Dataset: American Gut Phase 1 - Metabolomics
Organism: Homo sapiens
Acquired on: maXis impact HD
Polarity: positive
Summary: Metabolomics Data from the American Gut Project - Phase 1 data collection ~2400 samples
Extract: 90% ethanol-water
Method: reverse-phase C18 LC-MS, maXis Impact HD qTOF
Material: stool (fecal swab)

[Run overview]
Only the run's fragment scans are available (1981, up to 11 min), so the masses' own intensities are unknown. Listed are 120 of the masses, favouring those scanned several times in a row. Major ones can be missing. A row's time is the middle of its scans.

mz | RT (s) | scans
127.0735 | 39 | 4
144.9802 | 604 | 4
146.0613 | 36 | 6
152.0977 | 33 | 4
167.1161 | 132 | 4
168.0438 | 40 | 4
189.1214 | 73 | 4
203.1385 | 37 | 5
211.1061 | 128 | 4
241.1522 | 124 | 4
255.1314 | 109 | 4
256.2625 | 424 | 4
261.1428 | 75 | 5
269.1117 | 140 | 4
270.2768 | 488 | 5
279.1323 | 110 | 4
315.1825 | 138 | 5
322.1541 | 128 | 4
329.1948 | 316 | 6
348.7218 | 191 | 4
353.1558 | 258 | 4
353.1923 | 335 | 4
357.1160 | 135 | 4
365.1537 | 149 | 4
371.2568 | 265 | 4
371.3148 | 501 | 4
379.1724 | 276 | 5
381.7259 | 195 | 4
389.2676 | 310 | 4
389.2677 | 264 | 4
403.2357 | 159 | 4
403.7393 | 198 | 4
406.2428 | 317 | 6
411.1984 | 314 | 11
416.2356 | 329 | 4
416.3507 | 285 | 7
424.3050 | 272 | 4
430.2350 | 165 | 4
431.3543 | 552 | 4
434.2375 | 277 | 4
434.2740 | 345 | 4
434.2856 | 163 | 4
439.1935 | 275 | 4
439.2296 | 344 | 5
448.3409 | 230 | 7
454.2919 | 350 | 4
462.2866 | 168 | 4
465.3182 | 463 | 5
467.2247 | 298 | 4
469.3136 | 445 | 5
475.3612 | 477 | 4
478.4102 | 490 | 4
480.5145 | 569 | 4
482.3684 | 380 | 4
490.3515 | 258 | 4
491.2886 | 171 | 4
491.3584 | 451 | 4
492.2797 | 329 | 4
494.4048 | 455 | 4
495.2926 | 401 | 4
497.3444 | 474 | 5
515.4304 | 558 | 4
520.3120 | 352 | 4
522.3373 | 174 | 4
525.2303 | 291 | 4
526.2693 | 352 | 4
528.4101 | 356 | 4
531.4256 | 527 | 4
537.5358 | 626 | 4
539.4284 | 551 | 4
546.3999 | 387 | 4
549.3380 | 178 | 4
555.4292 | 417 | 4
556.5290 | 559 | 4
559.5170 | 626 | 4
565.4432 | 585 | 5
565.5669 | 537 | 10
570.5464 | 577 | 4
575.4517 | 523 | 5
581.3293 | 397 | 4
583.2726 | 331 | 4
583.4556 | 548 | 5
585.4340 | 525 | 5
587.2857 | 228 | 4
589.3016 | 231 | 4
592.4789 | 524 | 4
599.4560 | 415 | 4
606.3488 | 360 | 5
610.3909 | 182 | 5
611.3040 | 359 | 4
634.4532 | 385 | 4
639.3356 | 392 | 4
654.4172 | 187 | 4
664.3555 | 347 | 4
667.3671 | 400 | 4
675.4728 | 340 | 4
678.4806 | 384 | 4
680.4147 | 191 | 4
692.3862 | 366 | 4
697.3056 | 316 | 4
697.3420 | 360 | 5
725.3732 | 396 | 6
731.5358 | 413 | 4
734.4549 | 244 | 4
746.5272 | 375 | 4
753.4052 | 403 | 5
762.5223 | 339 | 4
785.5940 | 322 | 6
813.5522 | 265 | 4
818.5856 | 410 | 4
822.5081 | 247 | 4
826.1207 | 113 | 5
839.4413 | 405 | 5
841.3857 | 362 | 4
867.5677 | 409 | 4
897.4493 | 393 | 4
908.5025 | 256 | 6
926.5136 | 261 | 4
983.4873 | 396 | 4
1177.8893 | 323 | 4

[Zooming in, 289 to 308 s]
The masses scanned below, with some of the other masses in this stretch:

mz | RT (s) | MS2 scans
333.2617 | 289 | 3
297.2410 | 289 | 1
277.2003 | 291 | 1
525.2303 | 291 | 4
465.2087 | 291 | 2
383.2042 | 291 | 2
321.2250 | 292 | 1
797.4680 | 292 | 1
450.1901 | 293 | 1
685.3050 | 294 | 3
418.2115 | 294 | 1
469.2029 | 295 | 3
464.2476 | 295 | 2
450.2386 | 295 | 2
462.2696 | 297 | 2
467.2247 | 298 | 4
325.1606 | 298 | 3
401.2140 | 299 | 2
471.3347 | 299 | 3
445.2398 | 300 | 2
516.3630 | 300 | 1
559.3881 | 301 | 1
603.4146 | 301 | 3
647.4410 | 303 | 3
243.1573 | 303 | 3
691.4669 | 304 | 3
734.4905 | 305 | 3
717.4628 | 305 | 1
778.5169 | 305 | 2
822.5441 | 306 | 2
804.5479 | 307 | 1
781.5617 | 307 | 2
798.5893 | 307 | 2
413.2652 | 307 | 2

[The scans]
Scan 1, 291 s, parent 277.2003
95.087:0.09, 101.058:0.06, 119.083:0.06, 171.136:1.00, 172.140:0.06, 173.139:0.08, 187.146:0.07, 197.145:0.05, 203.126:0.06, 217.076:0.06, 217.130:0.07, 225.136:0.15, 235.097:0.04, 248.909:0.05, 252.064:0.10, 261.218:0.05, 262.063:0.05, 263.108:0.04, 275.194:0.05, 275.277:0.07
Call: Tentative composition C14H29O5+. A better scan would help confirm this. Confidence 0.78.
Peak formulas, by exact mass: 101.058: C5H9O2+; 119.083: C9H11+; 171.136: C10H19O2+; 187.146: C14H19+; 203.126: C10H19O4+ (C4H10O lost)

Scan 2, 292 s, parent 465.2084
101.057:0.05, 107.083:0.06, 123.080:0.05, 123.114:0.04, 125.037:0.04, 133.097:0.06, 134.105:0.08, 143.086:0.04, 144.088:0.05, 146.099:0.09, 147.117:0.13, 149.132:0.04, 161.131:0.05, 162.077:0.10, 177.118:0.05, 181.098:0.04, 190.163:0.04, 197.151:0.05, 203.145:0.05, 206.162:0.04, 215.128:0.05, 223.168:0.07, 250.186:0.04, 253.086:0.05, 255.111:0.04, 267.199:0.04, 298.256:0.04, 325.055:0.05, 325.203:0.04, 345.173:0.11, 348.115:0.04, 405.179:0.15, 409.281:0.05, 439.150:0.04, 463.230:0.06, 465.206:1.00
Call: Tentative composition C22H34NaO9+. A better scan would help confirm this. Confidence 0.78.
Peak formulas, by exact mass: 123.080: C8H11O+; 143.086: C11H11+; 147.117: C11H15+; 149.132: C11H17+; 161.131: C12H17+; 215.128: C11H19O4+; 223.168: C14H23O2+; 253.086: C16H13O3+; 465.206: C22H34NaO9+ (precursor)

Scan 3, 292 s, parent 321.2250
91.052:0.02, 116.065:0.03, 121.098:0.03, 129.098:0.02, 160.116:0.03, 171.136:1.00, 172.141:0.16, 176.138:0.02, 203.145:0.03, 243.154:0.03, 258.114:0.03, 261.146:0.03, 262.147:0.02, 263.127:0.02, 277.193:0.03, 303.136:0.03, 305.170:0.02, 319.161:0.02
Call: Tentatively 2-[2-[2-(2-hydroxyethoxy)ethoxy]ethoxy]ethyl octanoate, CCCCCCCC(=O)OCCOCCOCCOCCO (C16H32O6, [M+H]+). Confidence 0.70. Likely class: Fatty Acyls. A better scan would help confirm this.
Structure candidates for C16H32O6 [M+H]+, most likely first: 2-[2-[2-(2-hydroxyethoxy)ethoxy]ethoxy]ethyl octanoate, CCCCCCCC(=O)OCCOCCOCCOCCO, p=70%; other, p=30%
Peak formulas, by exact mass: 171.136: C10H19O2+

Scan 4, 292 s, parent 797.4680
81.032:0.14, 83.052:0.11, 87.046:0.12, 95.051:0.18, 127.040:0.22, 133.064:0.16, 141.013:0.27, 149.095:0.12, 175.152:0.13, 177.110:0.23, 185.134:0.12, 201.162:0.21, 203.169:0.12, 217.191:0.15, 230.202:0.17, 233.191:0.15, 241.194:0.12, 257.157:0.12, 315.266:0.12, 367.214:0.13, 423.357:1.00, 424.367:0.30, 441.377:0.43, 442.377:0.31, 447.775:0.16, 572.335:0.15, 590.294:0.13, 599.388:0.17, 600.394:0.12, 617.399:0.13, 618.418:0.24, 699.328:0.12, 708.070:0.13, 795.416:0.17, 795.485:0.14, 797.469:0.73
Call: Tentative composition C42H69O14+. Confidence 0.55.
Structure candidates for C42H68O14 [M+H]+, most likely first: Soyasaponin III, CC1(C)CC(O)C2(C)CCC3(C)C(=CCC4C5(C)CCC(OC6OC(C(=O)O)C(O)C(O)C6OC6OC(CO)C(O)C(O)C6O)C(C)(CO)C5CCC43C)C2C1, p=15%; other, p=85%
Peak formulas, by exact mass: 81.032: C5H5O+; 133.064: C9H9O+; 149.095: C10H13O+; 177.110: C8H17O4+; 201.162: C15H21+; 217.191: C16H25+; 241.194: C18H25+; 315.266: C22H35O+; 423.357: C30H47O+; 617.399: C36H57O8+; 797.469: C42H69O14+ (precursor)

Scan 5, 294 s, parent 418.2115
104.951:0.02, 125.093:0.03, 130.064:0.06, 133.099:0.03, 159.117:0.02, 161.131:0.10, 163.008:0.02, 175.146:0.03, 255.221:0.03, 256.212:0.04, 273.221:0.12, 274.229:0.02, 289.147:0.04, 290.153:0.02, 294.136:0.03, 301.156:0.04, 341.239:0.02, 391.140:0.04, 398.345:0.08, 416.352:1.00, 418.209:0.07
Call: Tentative composition C25H28N3O3+. A better scan would help confirm this. Much of the strong signal is not assigned to this ion.

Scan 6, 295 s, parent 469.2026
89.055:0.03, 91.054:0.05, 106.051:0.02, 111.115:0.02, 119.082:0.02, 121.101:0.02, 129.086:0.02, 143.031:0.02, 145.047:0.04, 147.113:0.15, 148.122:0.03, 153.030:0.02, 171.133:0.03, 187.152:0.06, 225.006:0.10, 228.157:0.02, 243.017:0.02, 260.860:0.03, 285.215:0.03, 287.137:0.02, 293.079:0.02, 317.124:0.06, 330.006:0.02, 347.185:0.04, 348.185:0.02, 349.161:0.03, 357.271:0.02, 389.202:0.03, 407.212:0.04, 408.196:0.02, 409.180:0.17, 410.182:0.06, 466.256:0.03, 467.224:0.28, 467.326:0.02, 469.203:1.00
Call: Tentative composition C21H34NaO10+. A better scan would help confirm this.

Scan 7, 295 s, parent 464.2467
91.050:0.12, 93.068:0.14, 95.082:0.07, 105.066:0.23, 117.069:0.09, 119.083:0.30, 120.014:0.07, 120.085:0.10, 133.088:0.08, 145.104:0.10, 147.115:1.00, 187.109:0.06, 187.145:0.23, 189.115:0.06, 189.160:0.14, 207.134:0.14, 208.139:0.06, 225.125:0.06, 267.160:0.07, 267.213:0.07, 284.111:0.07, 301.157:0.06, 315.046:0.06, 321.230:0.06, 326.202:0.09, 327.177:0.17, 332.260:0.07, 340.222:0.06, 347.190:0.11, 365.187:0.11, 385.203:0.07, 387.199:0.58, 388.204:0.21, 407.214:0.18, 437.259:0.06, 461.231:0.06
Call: Ion C21H38NO10+, likely [M+NH4]+ of C21H34O10; structure open. A better scan would help confirm this. Confidence 0.86.
Peak formulas, by exact mass: 93.068: C7H9+; 117.069: C9H9+; 119.083: C9H11+; 147.115: C11H15+; 187.109: C13H15O+; 187.145: C14H19+; 189.160: C14H21+; 207.134: C13H19O2+; 225.125: C16H17O+; 327.177: C17H27O6+; 385.203: C16H33O10+ (C5H5N lost); 387.199: C19H31O8+ (C2H7NO2 lost)

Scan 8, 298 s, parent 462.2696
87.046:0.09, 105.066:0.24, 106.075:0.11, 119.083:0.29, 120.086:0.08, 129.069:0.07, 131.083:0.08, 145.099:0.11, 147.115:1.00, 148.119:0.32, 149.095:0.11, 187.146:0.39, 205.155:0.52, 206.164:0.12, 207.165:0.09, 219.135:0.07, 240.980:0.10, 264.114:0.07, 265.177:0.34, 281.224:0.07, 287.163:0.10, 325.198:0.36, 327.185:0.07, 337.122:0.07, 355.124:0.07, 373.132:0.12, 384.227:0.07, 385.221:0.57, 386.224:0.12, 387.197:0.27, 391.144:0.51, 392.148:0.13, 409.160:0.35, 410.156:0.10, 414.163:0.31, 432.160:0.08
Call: Ion C22H40NO9+, likely [M+NH4]+ of C22H36O9; structure open. Confidence 0.86.
Peak formulas, by exact mass: 119.083: C9H11+; 129.069: C10H9+; 131.083: C10H11+; 145.099: C11H13+; 147.115: C11H15+; 149.095: C10H13O+; 187.146: C14H19+; 205.155: C14H21O+; 219.135: C14H19O2+; 265.177: C16H25O3+; 281.224: C21H29+; 325.198: C18H29O5+; 385.221: C20H33O7+ (C2H7NO2 lost); 387.197: C19H31O8+ (C3H9NO lost)

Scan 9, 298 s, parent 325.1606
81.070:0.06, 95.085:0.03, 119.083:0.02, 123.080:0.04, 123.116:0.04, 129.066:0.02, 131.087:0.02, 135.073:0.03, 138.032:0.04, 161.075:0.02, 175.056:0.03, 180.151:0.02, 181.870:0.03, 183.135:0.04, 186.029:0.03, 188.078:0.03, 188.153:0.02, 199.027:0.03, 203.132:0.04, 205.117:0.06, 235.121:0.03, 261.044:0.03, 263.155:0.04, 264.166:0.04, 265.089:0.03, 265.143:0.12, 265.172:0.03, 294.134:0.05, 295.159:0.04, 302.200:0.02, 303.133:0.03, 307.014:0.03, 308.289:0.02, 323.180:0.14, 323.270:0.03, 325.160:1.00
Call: Tentative composition C15H26NaO6+. A better scan would help confirm this.

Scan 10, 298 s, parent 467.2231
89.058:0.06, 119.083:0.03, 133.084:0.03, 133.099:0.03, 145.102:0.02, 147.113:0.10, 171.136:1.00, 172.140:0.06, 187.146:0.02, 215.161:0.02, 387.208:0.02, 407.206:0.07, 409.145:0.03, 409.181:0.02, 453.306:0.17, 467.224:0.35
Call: Appears at about the same time as scan 8, and the two masses fit one molecule, C22H36O9, as [M+NH4]+ there and [M+Na]+ here. So this ion is probably C22H36NaO9+.
Peak formulas, by exact mass: 89.058: C4H9O2+; 171.136: C10H19O2+; 407.206: C22H31O7+; 467.224: C22H36NaO9+ (precursor)

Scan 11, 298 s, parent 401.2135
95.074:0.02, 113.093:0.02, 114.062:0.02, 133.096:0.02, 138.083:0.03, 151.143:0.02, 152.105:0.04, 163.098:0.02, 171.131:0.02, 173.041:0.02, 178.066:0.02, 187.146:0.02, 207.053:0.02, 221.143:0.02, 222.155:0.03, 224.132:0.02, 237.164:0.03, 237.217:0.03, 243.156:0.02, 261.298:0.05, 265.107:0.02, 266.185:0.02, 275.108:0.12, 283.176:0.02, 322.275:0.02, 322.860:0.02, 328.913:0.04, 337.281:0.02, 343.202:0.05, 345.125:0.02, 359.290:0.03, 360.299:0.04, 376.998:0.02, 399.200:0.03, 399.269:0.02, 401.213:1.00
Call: Composition C18H34NaO8+; not identified further. A better scan would help confirm this.

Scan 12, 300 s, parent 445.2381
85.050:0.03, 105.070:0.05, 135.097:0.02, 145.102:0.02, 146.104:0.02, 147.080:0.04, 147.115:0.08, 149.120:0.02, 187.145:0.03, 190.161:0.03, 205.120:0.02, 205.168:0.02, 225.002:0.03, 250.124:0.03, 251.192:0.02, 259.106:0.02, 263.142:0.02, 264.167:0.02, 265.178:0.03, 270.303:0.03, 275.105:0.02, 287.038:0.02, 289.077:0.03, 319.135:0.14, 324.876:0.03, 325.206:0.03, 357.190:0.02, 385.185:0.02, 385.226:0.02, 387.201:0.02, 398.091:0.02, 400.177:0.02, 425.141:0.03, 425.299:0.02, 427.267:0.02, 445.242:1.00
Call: Composition C20H38NaO9+; not identified further. A better scan would help confirm this.

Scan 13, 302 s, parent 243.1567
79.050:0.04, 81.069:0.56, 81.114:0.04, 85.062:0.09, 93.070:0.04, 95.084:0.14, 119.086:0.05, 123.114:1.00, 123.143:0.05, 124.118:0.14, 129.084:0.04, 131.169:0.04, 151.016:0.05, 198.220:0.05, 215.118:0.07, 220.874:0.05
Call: Ion C13H23O4+, likely [M+H]+ of C13H22O4; structure open. A better scan would help confirm this. Confidence 0.85.
Peak formulas, by exact mass: 81.069: C6H9+; 93.070: C7H9+; 95.084: C7H11+; 119.086: C9H11+; 123.114: C9H15+

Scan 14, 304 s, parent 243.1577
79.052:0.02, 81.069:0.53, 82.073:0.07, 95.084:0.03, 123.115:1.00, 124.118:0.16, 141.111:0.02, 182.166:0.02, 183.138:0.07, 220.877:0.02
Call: Ion C13H23O4+, likely [M+H]+ of C13H22O4; structure open. Confidence 0.93.
Peak formulas, by exact mass: 81.069: C6H9+; 123.115: C9H15+; 183.138: C11H19O2+ (C2H4O2 lost)

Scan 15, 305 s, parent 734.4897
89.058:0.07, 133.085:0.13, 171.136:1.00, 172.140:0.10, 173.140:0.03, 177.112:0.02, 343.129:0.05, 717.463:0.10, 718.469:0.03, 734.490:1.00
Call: Likely CCCCCCCC(=O)OCCOCCOCCOCCOCCOCCOCCOCCOCCOCCOCCOCCOCCO (C34H68O15, [M+NH4]+). Confidence 0.74. Likely class: Fatty Acyls.
Structure candidates for C34H68O15 [M+NH4]+, most likely first: CCCCCCCC(=O)OCCOCCOCCOCCOCCOCCOCCOCCOCCOCCOCCOCCOCCO, p=74%; CCCCC(CC)C(=O)OCCOCCOCCOCCOCCOCCOCCOCCOCCOCCOCCOCCOCCO, p=4%; other, p=22%
Peak formulas, by exact mass: 89.058: C4H9O2+ from *CCOCCO; 133.085: C6H13O3+ from *CCOCCOCCO; 171.136: C10H19O2+ from *CCOC(=O)CCCCCCC; 717.463: C34H69O15+ (NH3 lost); 734.490: C34H72NO15+ (precursor)

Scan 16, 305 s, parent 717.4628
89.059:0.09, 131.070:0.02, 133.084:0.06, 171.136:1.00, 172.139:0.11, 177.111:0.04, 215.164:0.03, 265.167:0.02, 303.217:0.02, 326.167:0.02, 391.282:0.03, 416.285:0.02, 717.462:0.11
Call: Appears at about the same time as scan 15, and together they fit one molecule, C34H68O15, as [M+NH4]+ there and [M+H]+ here. Likely CCCCCCCC(=O)OCCOCCOCCOCCOCCOCCOCCOCCOCCOCCOCCOCCOCCO (C34H68O15, [M+H]+). Confidence 0.72. Likely class: Fatty Acyls.
Structure candidates for C34H68O15 [M+H]+, most likely first: CCCCCCCC(=O)OCCOCCOCCOCCOCCOCCOCCOCCOCCOCCOCCOCCOCCO, p=72%; other, p=28%
Peak formulas, by exact mass: 89.059: C4H9O2+ from *CCOCCO; 133.084: C6H13O3+ from *CCOCCOCCO; 171.136: C10H19O2+ from *CCOC(=O)CCCCCCC; 717.462: C34H69O15+ (precursor)

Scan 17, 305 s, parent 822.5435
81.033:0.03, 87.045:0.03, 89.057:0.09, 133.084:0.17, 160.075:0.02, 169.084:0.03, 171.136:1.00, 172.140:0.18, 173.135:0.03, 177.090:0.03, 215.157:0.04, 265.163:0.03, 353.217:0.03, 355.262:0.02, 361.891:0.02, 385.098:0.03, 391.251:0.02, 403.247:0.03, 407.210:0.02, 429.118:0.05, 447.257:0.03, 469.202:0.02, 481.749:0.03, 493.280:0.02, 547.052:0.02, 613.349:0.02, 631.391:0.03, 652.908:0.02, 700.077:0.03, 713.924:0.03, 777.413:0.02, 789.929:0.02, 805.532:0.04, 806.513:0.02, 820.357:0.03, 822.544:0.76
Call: Tentatively CCCCCCCC(=O)OCCOCCOCCOCCOCCOCCOCCOCCOCCOCCOCCOCCOCCOCCOCCO (C38H76O17, [M+NH4]+). Confidence 0.68. Likely class: Fatty Acyls.
Structure candidates for C38H76O17 [M+NH4]+, most likely first: CCCCCCCC(=O)OCCOCCOCCOCCOCCOCCOCCOCCOCCOCCOCCOCCOCCOCCOCCO, p=68%; CCCCC(CC)C(=O)OCCOCCOCCOCCOCCOCCOCCOCCOCCOCCOCCOCCOCCOCCOCCO, p=4%; other, p=28%
Peak formulas, by exact mass: 133.084: C6H13O3+; 171.136: C10H19O2+; 822.544: C38H80NO17+ (precursor)

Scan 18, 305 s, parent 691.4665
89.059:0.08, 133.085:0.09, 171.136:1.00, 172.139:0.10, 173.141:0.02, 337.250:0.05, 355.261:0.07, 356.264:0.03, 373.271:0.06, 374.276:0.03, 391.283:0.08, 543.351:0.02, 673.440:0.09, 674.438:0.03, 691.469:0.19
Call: Tentatively CCCCCCCC(=O)OCCOCCOCCOCCOCCOCCOCCOCCOCCOCCOCCOCCO (C32H64O14, [M+NH4]+). What was isolated is the M+1 isotope of that ion. Confidence 0.57.

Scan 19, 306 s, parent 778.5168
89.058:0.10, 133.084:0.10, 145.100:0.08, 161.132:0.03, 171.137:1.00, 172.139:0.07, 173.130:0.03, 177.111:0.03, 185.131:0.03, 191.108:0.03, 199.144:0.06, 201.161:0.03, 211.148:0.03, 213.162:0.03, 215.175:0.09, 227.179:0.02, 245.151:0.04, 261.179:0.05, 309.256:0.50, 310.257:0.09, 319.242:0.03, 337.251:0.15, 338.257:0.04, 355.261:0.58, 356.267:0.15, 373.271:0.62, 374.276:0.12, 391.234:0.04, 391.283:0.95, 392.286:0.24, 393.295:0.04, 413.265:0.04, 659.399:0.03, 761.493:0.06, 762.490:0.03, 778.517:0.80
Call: Tentatively CCCCCCCC(=O)OCCOCCOCCOCCOCCOCCOCCOCCOCCOCCOCCOCCOCCOCCO (C36H72O16, [M+NH4]+). Confidence 0.67. Likely class: Fatty Acyls.
Structure candidates for C36H72O16 [M+NH4]+, most likely first: CCCCCCCC(=O)OCCOCCOCCOCCOCCOCCOCCOCCOCCOCCOCCOCCOCCOCCO, p=67%; CCCCC(CC)C(=O)OCCOCCOCCOCCOCCOCCOCCOCCOCCOCCOCCOCCOCCOCCO, p=4%; other, p=29%
Peak formulas, by exact mass: 89.058: C4H9O2+; 133.084: C6H13O3+; 145.100: C11H13+; 171.137: C10H19O2+; 199.144: C15H19+; 309.256: C23H33+; 355.261: C24H35O2+; 373.271: C24H37O3+; 391.283: C24H39O4+; 413.265: C26H37O4+; 778.517: C36H76NO16+ (precursor)

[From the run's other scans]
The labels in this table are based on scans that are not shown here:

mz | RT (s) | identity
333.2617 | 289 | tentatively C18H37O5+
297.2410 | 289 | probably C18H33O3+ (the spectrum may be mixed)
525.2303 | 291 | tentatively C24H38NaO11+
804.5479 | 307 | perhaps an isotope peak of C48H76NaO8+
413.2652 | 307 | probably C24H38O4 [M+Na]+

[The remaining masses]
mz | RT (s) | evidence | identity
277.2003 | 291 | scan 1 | tentatively C14H29O5+
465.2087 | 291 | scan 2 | tentatively C22H34NaO9+
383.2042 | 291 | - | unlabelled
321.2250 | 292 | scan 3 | tentatively 2-[2-[2-(2-hydroxyethoxy)ethoxy]ethoxy]ethyl octanoate, C16H32O6 [M+H]+, usually a lab contaminant
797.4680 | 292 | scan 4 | tentatively C42H69O14+
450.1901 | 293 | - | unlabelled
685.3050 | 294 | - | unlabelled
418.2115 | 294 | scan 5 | tentatively C25H28N3O3+ (the spectrum may be mixed)
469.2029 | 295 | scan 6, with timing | probably [M+Na]+ of the molecule that gives 464.2476 (C21H34O10)
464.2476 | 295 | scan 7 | probably C21H34O10 [M+NH4]+
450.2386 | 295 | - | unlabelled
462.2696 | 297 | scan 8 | probably C22H36O9 [M+NH4]+
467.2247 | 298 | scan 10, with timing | probably [M+Na]+ of the molecule that gives 462.2696 (C22H36O9)
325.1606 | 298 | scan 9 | tentatively C15H26NaO6+
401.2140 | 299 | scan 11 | probably C18H34NaO8+
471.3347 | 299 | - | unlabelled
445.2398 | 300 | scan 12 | probably C20H38NaO9+
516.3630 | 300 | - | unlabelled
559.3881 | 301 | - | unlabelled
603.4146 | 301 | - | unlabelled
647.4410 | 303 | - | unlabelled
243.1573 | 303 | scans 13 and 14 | probably C13H22O4 [M+H]+
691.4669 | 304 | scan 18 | perhaps an isotope peak of C32H68NO14+
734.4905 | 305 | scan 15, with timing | probably [M+NH4]+ of the molecule that gives 717.4628 (C34H68O15), usually a lab contaminant
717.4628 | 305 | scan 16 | likely CCCCCCCC(=O)OCCOCCOCCOCCOCCOCCOCCOCCOCCOCCOCCOCCOCCO, C34H68O15 [M+H]+, usually a lab contaminant
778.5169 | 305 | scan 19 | tentatively CCCCCCCC(=O)OCCOCCOCCOCCOCCOCCOCCOCCOCCOCCOCCOCCOCCOCCO, C36H72O16 [M+NH4]+, usually a lab contaminant
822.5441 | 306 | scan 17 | tentatively CCCCCCCC(=O)OCCOCCOCCOCCOCCOCCOCCOCCOCCOCCOCCOCCOCCOCCOCCO, C38H76O17 [M+NH4]+, usually a lab contaminant
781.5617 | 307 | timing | probably [2M+H]+ of the molecule that gives 413.2652 (C24H38O4)
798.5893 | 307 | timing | probably [2M+NH4]+ of the molecule that gives 413.2652 (C24H38O4)

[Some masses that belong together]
- At 295 s, 2 masses probably come from one molecule, C21H34O10: 464.2476 [M+NH4]+ and 469.2029 [M+Na]+.
- At 297 s, 2 masses probably come from one molecule, C22H36O9: 462.2696 [M+NH4]+ and 467.2247 [M+Na]+.
- At 305 s, 2 masses probably come from one molecule, likely CCCCCCCC(=O)OCCOCCOCCOCCOCCOCCOCCOCCOCCOCCOCCOCCOCCO (C34H68O15), usually a lab contaminant: 717.4628 [M+H]+ and 734.4905 [M+NH4]+.
- At 307 s, 3 masses probably come from one molecule, C24H38O4: 413.2652 [M+Na]+, 781.5617 [2M+H]+ and 798.5893 [2M+NH4]+.